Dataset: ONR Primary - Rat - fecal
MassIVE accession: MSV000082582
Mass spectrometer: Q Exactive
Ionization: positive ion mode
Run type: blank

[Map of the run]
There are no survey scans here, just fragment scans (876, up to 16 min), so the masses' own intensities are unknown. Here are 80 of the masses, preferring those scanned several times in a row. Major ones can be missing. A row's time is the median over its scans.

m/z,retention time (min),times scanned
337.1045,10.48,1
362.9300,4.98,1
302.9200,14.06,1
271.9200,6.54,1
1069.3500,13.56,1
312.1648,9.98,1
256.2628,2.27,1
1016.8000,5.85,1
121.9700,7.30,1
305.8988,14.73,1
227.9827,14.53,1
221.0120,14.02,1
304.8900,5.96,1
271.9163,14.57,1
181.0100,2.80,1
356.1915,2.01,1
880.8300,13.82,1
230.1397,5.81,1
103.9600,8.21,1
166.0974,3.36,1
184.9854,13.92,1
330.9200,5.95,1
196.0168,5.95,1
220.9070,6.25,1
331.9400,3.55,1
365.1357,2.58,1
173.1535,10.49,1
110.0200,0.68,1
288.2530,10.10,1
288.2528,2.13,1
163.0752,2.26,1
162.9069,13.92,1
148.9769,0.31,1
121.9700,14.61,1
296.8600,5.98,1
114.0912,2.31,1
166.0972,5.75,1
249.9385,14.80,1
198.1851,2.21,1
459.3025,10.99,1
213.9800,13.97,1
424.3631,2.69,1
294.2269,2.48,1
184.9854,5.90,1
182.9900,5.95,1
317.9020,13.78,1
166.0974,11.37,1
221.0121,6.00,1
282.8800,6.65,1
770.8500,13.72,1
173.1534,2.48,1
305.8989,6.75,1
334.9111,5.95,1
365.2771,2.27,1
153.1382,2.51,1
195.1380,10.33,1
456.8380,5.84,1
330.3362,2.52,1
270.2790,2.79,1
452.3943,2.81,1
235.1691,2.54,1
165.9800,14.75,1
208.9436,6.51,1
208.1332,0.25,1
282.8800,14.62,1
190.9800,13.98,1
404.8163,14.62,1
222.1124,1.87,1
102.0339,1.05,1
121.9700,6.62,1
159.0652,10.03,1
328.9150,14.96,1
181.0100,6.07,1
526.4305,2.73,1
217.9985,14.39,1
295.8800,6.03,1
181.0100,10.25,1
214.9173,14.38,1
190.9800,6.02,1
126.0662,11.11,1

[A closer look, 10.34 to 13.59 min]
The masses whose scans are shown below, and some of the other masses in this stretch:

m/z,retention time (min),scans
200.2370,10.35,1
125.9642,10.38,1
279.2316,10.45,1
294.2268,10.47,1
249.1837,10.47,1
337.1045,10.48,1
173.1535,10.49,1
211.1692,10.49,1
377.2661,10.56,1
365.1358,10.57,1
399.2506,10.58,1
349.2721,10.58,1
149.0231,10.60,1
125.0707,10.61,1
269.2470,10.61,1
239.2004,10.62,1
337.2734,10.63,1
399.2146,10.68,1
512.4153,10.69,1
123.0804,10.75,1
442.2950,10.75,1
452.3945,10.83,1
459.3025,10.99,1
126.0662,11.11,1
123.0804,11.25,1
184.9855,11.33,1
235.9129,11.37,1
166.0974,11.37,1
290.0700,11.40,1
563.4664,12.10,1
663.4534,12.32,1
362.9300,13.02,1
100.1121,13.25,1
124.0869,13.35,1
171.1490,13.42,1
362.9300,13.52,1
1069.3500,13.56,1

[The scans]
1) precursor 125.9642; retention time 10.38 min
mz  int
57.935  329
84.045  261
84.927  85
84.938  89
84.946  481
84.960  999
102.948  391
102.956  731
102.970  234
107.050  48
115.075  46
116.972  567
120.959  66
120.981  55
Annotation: Likely inorganic or metal-containing ion.

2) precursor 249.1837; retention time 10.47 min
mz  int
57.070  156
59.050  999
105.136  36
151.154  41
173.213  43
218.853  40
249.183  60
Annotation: Best ion formula, uncertain: C16H25O2+. A better scan would help confirm this.
Candidates for C16H24O2 [M+H]+, with the chance of each:
- 3',5'-Bis(tert-butyl)-4'-hydroxyacetophenone, CC(=O)c1cc(C(C)(C)C)c(O)c(C(C)(C)C)c1 34%
- other 66%
Annotated peaks:
- m/z 57.070 C4H9+
- m/z 59.050 C3H7O+
- m/z 249.183 C16H25O2+ precursor

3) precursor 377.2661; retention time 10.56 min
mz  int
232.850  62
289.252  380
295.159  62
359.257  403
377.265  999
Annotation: Best ion formula, uncertain: C21H38NaO4+.
Candidates for C21H38O4 [M+Na]+, with the chance of each:
- Rioprostil, CCCCC(C)(O)CC=CC1C(O)CC(=O)C1CCCCCCCO 34%
- other 66%
Annotated peaks:
- m/z 359.257 C21H36NaO3+ (loss of H2O)
- m/z 377.265 C21H38NaO4+ precursor

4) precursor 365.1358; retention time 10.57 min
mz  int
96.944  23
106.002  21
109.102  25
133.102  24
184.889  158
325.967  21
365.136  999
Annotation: No confident match or formula.

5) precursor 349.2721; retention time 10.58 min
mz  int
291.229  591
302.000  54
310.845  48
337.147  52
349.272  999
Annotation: Best ion formula, uncertain: C20H38NaO3+. This ion alone may not settle the call.
Annotated peaks:
- m/z 291.229 C17H32NaO2+ (loss of C3H6O)
- m/z 349.272 C20H38NaO3+ precursor

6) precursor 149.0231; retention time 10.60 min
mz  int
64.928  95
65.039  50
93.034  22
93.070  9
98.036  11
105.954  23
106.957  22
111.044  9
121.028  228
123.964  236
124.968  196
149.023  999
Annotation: Ion formula C8H5O3+; adduct and structure open.

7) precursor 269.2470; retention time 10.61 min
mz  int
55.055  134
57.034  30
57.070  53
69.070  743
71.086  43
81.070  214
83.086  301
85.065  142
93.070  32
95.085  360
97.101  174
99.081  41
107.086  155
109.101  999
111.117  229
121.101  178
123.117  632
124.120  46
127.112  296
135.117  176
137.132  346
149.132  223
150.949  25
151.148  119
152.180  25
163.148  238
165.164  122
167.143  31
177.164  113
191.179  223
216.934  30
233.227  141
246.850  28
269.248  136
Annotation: C17H33O2+; most likely C17H32O2 as [M+H]+. No structure assigned.
Candidates for C17H32O2 [M+H]+, with the chance of each:
- CC(O)CC1C(C)(O)CCC2C(C)(C)CCCC21C 16%
- other 84%
Annotated peaks:
- m/z 55.055 C4H7+
- m/z 57.070 C4H9+
- m/z 69.070 C5H9+
- m/z 71.086 C5H11+
- m/z 81.070 C6H9+
- m/z 83.086 C6H11+
- m/z 85.065 C5H9O+
- m/z 95.085 C7H11+
- m/z 97.101 C7H13+
- m/z 99.081 C6H11O+
- m/z 107.086 C8H11+
- m/z 109.101 C8H13+
- m/z 111.117 C8H15+
- m/z 121.101 C9H13+
- m/z 123.117 C9H15+
- m/z 127.112 C8H15O+
- m/z 135.117 C10H15+
- m/z 137.132 C10H17+
- m/z 151.148 C11H19+
- m/z 165.164 C12H21+
- m/z 191.179 C14H23+
- m/z 233.227 C17H29+ (loss of 2 H2O)
- m/z 269.248 C17H33O2+ precursor

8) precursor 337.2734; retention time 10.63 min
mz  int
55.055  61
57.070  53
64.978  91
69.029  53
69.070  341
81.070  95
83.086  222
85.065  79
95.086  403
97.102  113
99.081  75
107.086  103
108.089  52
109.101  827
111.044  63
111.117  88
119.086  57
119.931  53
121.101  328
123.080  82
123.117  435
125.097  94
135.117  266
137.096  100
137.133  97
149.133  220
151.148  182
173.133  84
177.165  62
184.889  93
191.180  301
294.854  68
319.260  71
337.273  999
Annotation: Ion formula C21H37O3+; adduct and structure open.
Annotated peaks:
- m/z 55.055 C4H7+
- m/z 57.070 C4H9+
- m/z 69.070 C5H9+
- m/z 81.070 C6H9+
- m/z 83.086 C6H11+
- m/z 85.065 C5H9O+
- m/z 95.086 C7H11+
- m/z 97.102 C7H13+
- m/z 99.081 C6H11O+
- m/z 107.086 C8H11+
- m/z 109.101 C8H13+
- m/z 111.044 C6H7O2+
- m/z 111.117 C8H15+
- m/z 119.086 C9H11+
- m/z 121.101 C9H13+
- m/z 123.080 C8H11O+
- m/z 123.117 C9H15+
- m/z 125.097 C8H13O+
- m/z 135.117 C10H15+
- m/z 137.096 C9H13O+
- m/z 137.133 C10H17+
- m/z 149.133 C11H17+
- m/z 151.148 C11H19+
- m/z 173.133 C13H17+
- m/z 177.165 C13H21+
- m/z 191.180 C14H23+
- m/z 337.273 C21H37O3+ precursor

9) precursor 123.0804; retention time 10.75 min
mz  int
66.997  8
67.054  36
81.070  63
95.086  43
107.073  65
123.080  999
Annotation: C8H11O+; most likely C8H10O as [M+H]+. No structure assigned.
Candidates for C8H10O [M+H]+, with the chance of each:
- 1,2,3,5-tetrahydropentalen-2-ol, OC1CC2=CCC=C2C1 13%
- 4-methyl-2-methylidenehexa-3,5-dienal, C=CC(C)=CC(=C)C=O 7%
- spiro[bicyclo[2.2.1]hept-2-ene-7,2'-oxirane], C1=CC2CCC1C21CO1 5%
- 2-propan-2-ylcyclopenta-2,4-dien-1-one, CC(C)C1=CC=CC1=O 4%
- other 71%
Annotated peaks:
- m/z 67.054 C5H7+ (loss of C3H4O)
- m/z 81.070 C6H9+ (loss of C2H2O)
- m/z 95.086 C7H11+ (loss of CO)
- m/z 123.080 C8H11O+ precursor

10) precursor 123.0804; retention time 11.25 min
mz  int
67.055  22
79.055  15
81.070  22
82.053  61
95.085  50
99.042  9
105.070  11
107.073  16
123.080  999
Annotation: Ion formula C8H11O+; adduct and structure open.
Annotated peaks:
- m/z 67.055 C5H7+ (loss of C3H4O)
- m/z 79.055 C6H7+ (loss of C2H4O)
- m/z 81.070 C6H9+ (loss of C2H2O)
- m/z 95.085 C7H11+ (loss of CO)
- m/z 105.070 C8H9+ (loss of H2O)
- m/z 123.080 C8H11O+ precursor

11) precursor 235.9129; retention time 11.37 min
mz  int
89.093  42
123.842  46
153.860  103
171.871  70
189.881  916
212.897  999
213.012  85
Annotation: Likely inorganic or metal-containing ion.

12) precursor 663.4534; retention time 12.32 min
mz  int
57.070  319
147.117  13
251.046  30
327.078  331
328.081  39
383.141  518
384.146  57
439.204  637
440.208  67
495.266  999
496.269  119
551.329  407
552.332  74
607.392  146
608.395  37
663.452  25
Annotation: [M+H]+ of C42H63O4P; probably Tris(2,4-di-tert-butylphenyl)phosphate, CC(C)(C)c1ccc(OP(=O)(Oc2ccc(C(C)(C)C)cc2C(C)(C)C)Oc2ccc(C(C)(C)C)cc2C(C)(C)C)c(C(C)(C)C)c1 or a near isomer. Likely class: Organic phosphoric acids and derivatives.
Candidates for C42H63O4P [M+H]+, with the chance of each:
- Tris(2,4-di-tert-butylphenyl)phosphate, CC(C)(C)c1ccc(OP(=O)(Oc2ccc(C(C)(C)C)cc2C(C)(C)C)Oc2ccc(C(C)(C)C)cc2C(C)(C)C)c(C(C)(C)C)c1 41%
- other 59%
Annotated peaks:
- m/z 57.070 C4H9+
- m/z 327.078 C18H16O4P+
- m/z 383.141 C22H24O4P+
- m/z 439.204 C26H32O4P+
- m/z 495.266 C30H40O4P+
- m/z 551.329 C34H48O4P+
- m/z 607.392 C38H56O4P+ (loss of C4H8)
- m/z 663.452 C42H64O4P+ precursor

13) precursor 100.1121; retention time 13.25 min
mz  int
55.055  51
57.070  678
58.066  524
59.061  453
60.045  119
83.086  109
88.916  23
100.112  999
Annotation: C6H14N+; most likely C6H13N as [M+H]+. No structure assigned.
Annotated peaks:
- m/z 55.055 C4H7+ (loss of C2H7N)
- m/z 57.070 C4H9+ (loss of C2H5N)
- m/z 58.066 C3H8N+ (loss of C3H6)
- m/z 83.086 C6H11+ (loss of NH3)
- m/z 100.112 C6H14N+ precursor

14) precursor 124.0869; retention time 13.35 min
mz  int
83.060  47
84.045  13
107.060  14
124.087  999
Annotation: Ion formula C6H10N3+; adduct and structure open.
Annotated peaks:
- m/z 83.060 C4H7N2+ (loss of C2H3N)
- m/z 107.060 C6H7N2+ (loss of NH3)
- m/z 124.087 C6H10N3+ precursor

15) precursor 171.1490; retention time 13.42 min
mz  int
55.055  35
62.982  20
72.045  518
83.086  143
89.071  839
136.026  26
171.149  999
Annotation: C9H19N2O+; most likely C9H18N2O as [M+H]+. No structure assigned.
Candidates for C9H18N2O [M+H]+, with the chance of each:
- 3-Cyclohexyl-1,1-dimethylurea, CN(C)C(=O)NC1CCCCC1 14%
- other 86%
Annotated peaks:
- m/z 55.055 C4H7+
- m/z 72.045 C3H6NO+ (loss of C6H13N)
- m/z 83.086 C6H11+ (loss of C3H8N2O)
- m/z 89.071 C3H9N2O+ (loss of C6H10)
- m/z 171.149 C9H19N2O+ precursor

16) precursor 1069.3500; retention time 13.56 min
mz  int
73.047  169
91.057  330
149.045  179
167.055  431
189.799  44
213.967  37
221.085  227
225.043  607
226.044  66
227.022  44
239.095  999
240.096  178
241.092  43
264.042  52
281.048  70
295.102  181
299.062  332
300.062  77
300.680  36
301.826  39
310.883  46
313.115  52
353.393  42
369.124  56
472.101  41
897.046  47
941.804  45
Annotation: Likely siloxane background ion.

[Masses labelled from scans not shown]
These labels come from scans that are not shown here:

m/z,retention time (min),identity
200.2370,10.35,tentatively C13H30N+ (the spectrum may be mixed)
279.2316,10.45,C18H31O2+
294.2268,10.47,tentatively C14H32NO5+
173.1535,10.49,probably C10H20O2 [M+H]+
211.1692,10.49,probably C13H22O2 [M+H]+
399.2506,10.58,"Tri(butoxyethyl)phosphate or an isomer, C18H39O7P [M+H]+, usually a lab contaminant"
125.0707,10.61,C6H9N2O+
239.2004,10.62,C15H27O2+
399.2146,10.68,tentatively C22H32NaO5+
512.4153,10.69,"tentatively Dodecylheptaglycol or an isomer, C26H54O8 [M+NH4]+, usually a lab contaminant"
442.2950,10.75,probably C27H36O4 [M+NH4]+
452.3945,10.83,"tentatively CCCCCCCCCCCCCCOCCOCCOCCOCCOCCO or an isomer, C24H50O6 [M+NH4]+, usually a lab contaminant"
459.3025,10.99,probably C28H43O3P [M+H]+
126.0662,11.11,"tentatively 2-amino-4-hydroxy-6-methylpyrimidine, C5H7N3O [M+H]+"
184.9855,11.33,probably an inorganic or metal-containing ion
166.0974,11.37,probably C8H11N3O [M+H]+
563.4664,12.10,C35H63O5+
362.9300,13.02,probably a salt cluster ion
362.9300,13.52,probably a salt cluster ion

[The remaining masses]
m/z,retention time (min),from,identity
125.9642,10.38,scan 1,probably an inorganic or metal-containing ion
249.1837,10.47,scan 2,tentatively C16H25O2+
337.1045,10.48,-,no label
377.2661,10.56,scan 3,tentatively C21H38NaO4+
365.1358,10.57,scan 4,no label
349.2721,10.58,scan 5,tentatively C20H38NaO3+
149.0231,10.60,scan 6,probably C8H5O3+
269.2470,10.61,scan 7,probably C17H32O2 [M+H]+
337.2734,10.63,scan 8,C21H37O3+
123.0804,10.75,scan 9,probably C8H10O [M+H]+
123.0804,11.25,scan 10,C8H11O+
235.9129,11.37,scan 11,probably an inorganic or metal-containing ion
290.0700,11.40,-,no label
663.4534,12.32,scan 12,"likely Tris(2,4-di-tert-butylphenyl)phosphate or an isomer, C42H63O4P [M+H]+, usually a lab contaminant"
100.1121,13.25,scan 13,probably C6H13N [M+H]+
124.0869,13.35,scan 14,C6H10N3+
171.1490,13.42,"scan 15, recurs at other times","probably C9H18N2O [M+H]+ (perhaps background, or a peak's tail)"
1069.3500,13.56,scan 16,probably a siloxane background ion